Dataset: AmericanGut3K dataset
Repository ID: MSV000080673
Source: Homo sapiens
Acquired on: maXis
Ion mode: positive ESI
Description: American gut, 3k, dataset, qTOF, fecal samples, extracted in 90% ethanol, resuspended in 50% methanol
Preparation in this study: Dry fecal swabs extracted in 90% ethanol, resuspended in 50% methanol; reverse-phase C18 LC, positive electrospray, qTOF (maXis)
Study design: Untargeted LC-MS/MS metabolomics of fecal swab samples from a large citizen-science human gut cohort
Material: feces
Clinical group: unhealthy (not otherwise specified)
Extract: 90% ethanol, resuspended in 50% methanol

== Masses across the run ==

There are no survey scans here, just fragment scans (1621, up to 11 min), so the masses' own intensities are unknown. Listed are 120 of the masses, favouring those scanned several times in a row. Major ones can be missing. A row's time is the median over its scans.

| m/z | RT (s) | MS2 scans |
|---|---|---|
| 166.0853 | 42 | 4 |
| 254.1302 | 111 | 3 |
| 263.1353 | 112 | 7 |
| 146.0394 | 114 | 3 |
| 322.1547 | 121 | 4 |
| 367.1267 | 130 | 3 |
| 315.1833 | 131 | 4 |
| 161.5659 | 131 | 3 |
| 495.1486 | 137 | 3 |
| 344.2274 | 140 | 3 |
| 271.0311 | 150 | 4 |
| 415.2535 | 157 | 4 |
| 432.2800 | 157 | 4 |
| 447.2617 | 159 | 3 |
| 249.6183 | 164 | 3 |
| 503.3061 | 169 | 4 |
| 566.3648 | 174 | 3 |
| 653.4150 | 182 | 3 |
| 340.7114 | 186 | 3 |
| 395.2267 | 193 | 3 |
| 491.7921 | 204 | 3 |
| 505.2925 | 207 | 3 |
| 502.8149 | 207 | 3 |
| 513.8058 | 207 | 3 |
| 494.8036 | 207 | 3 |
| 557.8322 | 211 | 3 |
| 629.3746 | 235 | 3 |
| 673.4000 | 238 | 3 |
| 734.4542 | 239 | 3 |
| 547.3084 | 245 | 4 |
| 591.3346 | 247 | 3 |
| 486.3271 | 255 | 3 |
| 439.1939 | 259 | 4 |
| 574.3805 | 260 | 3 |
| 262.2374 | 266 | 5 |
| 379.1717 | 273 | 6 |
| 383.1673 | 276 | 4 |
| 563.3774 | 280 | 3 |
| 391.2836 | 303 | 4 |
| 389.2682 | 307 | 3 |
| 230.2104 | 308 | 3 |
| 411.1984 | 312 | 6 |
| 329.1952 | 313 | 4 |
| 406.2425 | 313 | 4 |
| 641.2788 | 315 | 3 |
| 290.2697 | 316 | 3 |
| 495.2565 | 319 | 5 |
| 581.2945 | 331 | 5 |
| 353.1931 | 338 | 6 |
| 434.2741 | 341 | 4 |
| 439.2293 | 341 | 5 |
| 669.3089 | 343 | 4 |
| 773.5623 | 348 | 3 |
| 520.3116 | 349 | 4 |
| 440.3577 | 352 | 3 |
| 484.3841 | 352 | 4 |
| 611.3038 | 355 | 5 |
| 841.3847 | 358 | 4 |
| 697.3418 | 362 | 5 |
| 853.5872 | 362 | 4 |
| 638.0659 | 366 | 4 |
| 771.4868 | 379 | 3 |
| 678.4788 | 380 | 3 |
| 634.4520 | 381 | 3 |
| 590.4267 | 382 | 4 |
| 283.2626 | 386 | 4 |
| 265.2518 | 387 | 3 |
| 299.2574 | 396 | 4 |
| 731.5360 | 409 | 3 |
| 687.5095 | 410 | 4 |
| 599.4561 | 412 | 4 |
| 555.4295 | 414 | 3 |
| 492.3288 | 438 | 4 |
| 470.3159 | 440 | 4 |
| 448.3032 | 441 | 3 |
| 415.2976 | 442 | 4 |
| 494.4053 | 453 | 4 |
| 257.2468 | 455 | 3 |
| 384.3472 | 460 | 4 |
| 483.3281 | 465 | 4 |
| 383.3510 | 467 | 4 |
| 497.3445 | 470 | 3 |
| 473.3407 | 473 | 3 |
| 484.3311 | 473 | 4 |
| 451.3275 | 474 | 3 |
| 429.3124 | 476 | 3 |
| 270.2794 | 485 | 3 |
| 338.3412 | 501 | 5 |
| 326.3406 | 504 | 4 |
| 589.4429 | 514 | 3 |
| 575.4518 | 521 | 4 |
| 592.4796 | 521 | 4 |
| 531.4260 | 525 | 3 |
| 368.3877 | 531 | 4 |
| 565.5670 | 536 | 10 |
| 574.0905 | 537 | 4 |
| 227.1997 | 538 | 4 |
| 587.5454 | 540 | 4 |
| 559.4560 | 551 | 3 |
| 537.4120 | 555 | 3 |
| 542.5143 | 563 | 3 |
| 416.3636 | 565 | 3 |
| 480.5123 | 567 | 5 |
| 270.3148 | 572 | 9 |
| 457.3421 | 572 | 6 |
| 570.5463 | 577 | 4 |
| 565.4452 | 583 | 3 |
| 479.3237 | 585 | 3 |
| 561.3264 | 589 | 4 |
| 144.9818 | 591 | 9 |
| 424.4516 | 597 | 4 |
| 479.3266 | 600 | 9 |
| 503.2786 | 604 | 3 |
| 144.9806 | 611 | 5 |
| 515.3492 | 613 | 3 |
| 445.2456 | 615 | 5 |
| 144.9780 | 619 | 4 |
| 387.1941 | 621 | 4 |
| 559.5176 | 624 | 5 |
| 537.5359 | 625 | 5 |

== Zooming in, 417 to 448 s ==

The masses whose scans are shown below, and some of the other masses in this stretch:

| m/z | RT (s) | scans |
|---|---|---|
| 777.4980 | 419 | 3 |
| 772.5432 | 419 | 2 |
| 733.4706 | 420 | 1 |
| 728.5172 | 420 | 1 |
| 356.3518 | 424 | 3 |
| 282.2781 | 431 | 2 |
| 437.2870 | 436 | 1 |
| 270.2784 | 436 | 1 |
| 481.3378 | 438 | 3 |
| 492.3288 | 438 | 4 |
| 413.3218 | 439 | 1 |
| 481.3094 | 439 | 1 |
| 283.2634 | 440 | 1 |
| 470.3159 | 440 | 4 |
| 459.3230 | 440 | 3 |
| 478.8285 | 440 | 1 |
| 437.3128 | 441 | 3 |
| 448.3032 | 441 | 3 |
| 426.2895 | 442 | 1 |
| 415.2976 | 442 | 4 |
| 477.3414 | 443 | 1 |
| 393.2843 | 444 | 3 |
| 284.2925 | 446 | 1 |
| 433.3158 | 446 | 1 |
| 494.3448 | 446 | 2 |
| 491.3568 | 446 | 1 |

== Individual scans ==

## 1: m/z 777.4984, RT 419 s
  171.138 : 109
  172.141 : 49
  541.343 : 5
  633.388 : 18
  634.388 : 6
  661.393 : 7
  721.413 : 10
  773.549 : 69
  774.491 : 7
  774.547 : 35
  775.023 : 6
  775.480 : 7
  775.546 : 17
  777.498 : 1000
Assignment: Best ion formula, uncertain: C38H74NaO14+.

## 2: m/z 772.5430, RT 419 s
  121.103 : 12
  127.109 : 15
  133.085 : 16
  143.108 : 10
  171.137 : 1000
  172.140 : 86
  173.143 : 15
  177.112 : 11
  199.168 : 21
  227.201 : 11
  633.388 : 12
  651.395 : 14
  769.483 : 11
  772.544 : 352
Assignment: Likely CCCCCCCC(=O)OCCOCCOCCOCCOCCOCCOCCOCCOCCOCCOCCOC(=O)CCCCCCC (C38H74O14, [M+NH4]+). Class: Glycerolipids.
Candidates for C38H74O14 [M+NH4]+, with the chance of each: CCCCCCCC(=O)OCCOCCOCCOCCOCCOCCOCCOCCOCCOCCOCCOC(=O)CCCCCCC (0.72) | CCCCCCCC(=O)OCCOCCOCCOCCOCCOCCOCCOCCOCCOCCOCCOC(=O)C(CC)CCCC (0.06) | CCCCC(CC)C(=O)OCCOCCOCCOCCOCCOCCOCCOCCOCCOCCOCCOC(=O)C(CC)CCCC (0.04) | other (0.18)

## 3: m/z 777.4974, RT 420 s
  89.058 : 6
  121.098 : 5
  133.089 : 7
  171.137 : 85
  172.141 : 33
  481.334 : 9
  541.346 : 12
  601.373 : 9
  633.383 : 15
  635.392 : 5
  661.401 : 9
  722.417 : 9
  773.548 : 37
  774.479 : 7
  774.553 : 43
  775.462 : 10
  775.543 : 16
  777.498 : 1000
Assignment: Elutes with scan 2, and together they fit one molecule, C38H74O14, as [M+NH4]+ there and [M+Na]+ here. That would make the ion C38H74NaO14+.

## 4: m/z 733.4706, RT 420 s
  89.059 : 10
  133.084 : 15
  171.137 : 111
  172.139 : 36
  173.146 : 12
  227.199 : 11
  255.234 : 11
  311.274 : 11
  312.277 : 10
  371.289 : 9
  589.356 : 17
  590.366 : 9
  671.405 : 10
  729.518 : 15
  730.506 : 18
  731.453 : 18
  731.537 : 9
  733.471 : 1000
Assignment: Likely formula C36H70O13 ([M+Na]+, ion C36H70NaO13+). A better scan would help confirm this.
Candidates for C36H70O13 [M+Na]+, with the chance of each: CCCCCCCC(=O)OCCOCCOCCOCCOCCOCCOCCOCCOCCOCCOC(=O)CCCCCCC (0.21) | CCCCC(CC)C(=O)OCCOCCOCCOCCOCCOCCOCCOCCOCCOCCOC(=O)C(CC)CCCC (0.20) | CCCCCCCC(=O)OCCOCCOCCOCCOCCOCCOCCOCCOCCOCCOC(=O)C(CC)CCCC (0.09) | other (0.50)

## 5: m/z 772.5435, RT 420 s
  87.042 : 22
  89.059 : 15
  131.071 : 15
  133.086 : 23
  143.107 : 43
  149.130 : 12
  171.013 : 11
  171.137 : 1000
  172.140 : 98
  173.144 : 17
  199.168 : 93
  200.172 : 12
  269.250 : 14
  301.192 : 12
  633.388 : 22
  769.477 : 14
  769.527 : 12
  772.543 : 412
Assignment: Likely CCCCCCCC(=O)OCCOCCOCCOCCOCCOCCOCCOCCOCCOCCOCCOC(=O)CCCCCCC (C38H74O14, [M+NH4]+).
Candidates for C38H74O14 [M+NH4]+, with the chance of each: CCCCCCCC(=O)OCCOCCOCCOCCOCCOCCOCCOCCOCCOCCOCCOC(=O)CCCCCCC (0.71) | CCCCCCCC(=O)OCCOCCOCCOCCOCCOCCOCCOCCOCCOCCOCCOC(=O)C(CC)CCCC (0.06) | CCCCC(CC)C(=O)OCCOCCOCCOCCOCCOCCOCCOCCOCCOCCOCCOC(=O)C(CC)CCCC (0.04) | other (0.19)

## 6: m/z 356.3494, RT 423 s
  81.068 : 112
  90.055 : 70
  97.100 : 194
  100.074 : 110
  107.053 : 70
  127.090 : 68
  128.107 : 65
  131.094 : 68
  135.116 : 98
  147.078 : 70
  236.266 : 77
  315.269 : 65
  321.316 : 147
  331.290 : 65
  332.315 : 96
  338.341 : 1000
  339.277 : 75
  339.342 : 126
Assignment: Small ions: 135.116 C10H15+, 128.107 C7H14NO+, 97.100 C7H13+, 90.055 C3H8NO2+. No formula scored well. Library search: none.

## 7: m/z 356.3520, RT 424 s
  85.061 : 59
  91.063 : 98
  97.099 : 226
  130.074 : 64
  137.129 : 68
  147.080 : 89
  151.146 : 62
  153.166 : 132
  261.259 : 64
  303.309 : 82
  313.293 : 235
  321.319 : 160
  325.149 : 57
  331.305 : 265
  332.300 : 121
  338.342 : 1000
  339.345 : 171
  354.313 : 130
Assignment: Mass differences fit H2O to 338.342. Likely formula C22H45NO2 ([M+H]+, ion C22H46NO2+).

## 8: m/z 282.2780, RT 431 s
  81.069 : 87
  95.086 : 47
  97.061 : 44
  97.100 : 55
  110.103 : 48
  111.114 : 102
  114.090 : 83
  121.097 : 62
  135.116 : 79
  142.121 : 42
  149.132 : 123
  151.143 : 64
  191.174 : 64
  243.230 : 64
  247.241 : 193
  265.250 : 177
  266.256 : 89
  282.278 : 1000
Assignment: Mass differences fit H2O + NH3 to 247.241. Probably FA 18:1 amide, C18H35NO, as [M+H]+.

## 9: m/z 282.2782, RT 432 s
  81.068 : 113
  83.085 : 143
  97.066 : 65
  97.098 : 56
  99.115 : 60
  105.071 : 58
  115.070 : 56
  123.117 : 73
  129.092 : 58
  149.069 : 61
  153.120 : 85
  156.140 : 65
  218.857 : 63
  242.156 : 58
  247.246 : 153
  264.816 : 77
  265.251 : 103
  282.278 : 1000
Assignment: Mass differences fit NH3 to 265.251. Peaks explained: 265.251 C18H33O+, 123.117 C9H15+, 83.085 C6H11+. Composition C18H36NO+; not identified further.

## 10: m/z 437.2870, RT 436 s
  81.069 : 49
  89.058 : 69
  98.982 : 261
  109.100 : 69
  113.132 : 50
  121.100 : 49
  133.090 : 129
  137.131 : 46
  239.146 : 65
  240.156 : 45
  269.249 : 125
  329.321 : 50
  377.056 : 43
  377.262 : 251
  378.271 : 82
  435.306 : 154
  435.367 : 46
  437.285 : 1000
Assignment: Best ion formula, uncertain: C23H42NaO6+. A better scan would help confirm this.

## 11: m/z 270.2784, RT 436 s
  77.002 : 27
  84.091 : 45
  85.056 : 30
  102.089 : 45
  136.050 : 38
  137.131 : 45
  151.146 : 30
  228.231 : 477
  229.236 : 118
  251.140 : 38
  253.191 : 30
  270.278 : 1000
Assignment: Mass differences fit C3H6 to 228.231. Likely formula C17H35NO ([M+H]+, ion C17H36NO+). A better scan would help confirm this.

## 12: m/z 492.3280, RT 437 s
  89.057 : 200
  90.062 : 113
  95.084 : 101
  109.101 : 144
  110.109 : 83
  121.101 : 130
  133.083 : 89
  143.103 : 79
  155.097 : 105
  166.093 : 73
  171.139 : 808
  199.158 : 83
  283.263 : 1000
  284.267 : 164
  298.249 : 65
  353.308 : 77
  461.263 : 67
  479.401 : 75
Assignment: Small ions: 171.139 C10H19O2+, 121.101 C9H13+, 109.101 C8H13+. No formula scored well. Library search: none.

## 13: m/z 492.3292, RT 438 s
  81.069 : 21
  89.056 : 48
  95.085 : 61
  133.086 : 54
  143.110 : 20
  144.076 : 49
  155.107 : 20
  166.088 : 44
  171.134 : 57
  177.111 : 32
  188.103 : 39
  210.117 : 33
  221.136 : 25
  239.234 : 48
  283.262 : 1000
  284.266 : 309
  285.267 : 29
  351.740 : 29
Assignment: Best ion formula, uncertain: C28H46NO6+. A better scan would help confirm this.

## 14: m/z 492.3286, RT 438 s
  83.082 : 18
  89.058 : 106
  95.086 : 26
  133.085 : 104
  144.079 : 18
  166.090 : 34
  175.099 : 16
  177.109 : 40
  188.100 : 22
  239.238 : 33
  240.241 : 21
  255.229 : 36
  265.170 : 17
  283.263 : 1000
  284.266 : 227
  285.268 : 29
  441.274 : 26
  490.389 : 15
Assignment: Best ion formula, uncertain: C28H46NO6+. A better scan would help confirm this.

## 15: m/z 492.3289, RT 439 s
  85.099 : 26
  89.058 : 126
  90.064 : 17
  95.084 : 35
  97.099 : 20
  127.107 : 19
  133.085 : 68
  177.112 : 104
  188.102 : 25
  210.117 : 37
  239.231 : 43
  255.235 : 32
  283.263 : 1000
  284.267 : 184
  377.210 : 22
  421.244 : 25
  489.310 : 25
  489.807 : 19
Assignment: Best ion formula, uncertain: C28H46NO6+. A better scan would help confirm this.

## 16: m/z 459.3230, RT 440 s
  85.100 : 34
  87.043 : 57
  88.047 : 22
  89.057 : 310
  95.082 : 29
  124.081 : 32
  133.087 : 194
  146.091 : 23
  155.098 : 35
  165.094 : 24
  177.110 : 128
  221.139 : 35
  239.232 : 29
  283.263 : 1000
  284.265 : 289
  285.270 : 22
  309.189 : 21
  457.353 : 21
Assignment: Best ion formula, uncertain: C27H43N2O4+. A better scan would help confirm this.

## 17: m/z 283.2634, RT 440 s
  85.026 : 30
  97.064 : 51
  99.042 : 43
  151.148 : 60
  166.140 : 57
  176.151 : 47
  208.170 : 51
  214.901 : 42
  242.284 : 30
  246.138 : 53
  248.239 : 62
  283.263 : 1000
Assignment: Composition C18H35O2+; not identified further. A better scan would help confirm this.

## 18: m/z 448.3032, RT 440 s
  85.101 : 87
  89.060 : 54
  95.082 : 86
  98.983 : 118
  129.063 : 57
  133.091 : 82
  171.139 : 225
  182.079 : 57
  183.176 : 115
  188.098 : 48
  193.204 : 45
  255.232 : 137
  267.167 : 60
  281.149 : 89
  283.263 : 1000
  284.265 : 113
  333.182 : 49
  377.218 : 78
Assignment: Best ion formula, uncertain: C26H42NO5+. A better scan would help confirm this.

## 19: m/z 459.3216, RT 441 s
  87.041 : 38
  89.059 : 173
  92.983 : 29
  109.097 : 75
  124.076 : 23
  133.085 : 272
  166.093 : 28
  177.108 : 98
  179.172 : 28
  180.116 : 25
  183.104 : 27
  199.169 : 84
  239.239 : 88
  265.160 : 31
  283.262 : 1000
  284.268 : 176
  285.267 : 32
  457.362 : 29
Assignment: Best ion formula, uncertain: C27H43N2O4+. A better scan would help confirm this.

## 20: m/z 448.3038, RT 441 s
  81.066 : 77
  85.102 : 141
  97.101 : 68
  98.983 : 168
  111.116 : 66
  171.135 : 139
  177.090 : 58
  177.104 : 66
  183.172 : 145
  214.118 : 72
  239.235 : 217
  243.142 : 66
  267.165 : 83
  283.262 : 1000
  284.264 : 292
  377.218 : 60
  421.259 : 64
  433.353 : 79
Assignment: Best ion formula, uncertain: C26H42NO5+. A better scan would help confirm this.

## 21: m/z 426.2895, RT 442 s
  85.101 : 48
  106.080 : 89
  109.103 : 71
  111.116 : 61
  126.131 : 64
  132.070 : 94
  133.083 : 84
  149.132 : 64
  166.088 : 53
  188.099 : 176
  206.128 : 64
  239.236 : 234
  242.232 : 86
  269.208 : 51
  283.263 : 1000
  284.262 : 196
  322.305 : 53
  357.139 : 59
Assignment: Small ions: 149.132 C11H17+, 111.116 C8H15+. No formula scored well. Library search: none.

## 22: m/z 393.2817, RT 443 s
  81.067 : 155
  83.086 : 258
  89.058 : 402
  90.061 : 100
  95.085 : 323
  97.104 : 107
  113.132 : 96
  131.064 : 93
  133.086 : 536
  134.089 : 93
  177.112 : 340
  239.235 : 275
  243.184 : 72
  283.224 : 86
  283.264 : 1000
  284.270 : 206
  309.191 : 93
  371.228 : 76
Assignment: Fragment formulas: 283.264 C18H35O2+, 133.086 C6H13O3+. Best ion formula, uncertain: C20H41O7+.

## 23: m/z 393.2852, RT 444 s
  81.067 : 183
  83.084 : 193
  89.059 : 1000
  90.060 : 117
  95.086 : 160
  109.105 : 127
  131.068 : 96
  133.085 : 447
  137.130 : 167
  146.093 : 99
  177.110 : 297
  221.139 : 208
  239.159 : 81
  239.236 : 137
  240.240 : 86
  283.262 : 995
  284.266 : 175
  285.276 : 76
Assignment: Small ions: 95.086 C7H11+, 89.059 C4H9O2+. Candidate ion formulas, none certain: C20H41O7+ 0.47. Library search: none.

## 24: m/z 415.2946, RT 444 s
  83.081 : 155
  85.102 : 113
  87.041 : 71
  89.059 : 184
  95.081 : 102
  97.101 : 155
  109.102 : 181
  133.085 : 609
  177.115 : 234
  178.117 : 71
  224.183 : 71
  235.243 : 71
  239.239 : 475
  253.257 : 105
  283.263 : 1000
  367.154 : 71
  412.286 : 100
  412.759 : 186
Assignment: Small ions: 97.101 C7H13+, 89.059 C4H9O2+. No formula scored well. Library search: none.

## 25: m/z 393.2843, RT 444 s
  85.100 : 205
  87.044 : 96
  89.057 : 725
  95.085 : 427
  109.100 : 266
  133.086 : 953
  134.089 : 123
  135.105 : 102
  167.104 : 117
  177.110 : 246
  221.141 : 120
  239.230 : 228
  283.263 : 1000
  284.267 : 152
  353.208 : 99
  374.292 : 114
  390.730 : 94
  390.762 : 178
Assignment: Small ions: 133.086 C6H13O3+, 95.085 C7H11+, 87.044 C4H7O2+, 85.100 C6H13+. No formula scored well. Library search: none.

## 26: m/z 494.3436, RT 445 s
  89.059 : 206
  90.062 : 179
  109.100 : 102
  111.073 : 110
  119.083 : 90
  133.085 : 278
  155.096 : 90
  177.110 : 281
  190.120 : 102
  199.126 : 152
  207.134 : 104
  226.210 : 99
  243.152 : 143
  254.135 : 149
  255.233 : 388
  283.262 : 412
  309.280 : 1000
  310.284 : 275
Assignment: Small ions: 89.059 C4H9O2+. No formula scored well. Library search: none.

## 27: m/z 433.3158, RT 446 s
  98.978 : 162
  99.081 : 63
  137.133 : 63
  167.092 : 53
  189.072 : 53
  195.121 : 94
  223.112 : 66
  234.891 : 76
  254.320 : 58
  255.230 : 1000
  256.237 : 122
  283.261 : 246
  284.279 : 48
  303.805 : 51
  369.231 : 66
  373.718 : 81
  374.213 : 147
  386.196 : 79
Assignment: Small ions: 137.133 C10H17+, 99.081 C6H11O+. No formula scored well. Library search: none.

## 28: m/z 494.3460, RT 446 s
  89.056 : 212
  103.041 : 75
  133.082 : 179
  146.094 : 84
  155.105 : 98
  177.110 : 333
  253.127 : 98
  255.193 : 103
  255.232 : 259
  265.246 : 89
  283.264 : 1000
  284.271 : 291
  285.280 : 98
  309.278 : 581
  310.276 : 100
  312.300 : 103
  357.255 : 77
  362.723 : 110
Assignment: Best ion formula, uncertain: C28H48NO6+. A better scan would help confirm this.

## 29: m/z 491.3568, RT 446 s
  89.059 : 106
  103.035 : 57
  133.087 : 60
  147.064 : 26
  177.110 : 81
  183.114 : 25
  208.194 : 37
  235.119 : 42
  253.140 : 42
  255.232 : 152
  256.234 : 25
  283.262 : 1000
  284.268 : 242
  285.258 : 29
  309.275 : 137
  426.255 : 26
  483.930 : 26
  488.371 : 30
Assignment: Tentatively CCCCCCCCCCCCCCCC(=O)OCCOCCOCCOCCOCC(=O)O or a related isomer (C26H50O8, [M+H]+). A better scan would help confirm this.

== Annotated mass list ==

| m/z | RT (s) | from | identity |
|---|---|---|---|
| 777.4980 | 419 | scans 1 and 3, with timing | probably [M+Na]+ of the molecule that gives 772.5432 (C38H74O14), usually a lab contaminant |
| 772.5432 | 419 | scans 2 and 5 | likely CCCCCCCC(=O)OCCOCCOCCOCCOCCOCCOCCOCCOCCOCCOCCOC(=O)CCCCCCC, C38H74O14 [M+NH4]+, usually a lab contaminant |
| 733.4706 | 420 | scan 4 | probably C36H70O13 [M+Na]+ |
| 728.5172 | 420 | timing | probably [M+NH4]+ of the molecule that gives 733.4706 (C36H70O13) |
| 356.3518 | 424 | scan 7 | probably C22H45NO2 [M+H]+ |
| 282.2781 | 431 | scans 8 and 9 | likely FA 18:1 amide, C18H35NO [M+H]+, usually a lab contaminant |
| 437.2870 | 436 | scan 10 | tentatively C23H42NaO6+ |
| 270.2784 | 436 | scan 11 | probably C17H35NO [M+H]+ |
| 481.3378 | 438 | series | likely a PEG-type polymer or detergent, one of a series 44.026 Da apart in neutral mass |
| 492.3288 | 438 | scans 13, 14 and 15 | tentatively C28H46NO6+ |
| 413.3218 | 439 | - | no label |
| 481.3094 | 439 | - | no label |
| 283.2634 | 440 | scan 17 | probably C18H35O2+ |
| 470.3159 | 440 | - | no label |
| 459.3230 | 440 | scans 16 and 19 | tentatively C27H43N2O4+ |
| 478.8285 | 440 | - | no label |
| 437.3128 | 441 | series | likely a PEG-type polymer or detergent, one of a series 44.026 Da apart in neutral mass |
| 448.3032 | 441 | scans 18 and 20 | tentatively C26H42NO5+ |
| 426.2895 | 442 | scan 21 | no label |
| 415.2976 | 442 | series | likely a PEG-type polymer or detergent, one of a series 44.026 Da apart in neutral mass |
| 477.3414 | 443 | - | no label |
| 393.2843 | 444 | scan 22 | tentatively C20H41O7+, in a PEG-type series, so probably a contaminant |
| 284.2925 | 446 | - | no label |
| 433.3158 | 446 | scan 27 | no label |
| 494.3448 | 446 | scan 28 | tentatively C28H48NO6+ |
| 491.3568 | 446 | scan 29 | tentatively CCCCCCCCCCCCCCCC(=O)OCCOCCOCCOCCOCC(=O)O or an isomer, C26H50O8 [M+H]+, usually a lab contaminant |

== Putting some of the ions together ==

- At 419 s, 2 masses probably come from one molecule, likely CCCCCCCC(=O)OCCOCCOCCOCCOCCOCCOCCOCCOCCOCCOCCOC(=O)CCCCCCC (C38H74O14), usually a lab contaminant: 772.5432 [M+NH4]+ and 777.4980 [M+Na]+.
- At 420 s, 2 masses probably come from one molecule, C36H70O13: 733.4706 [M+Na]+ and 728.5172 [M+NH4]+.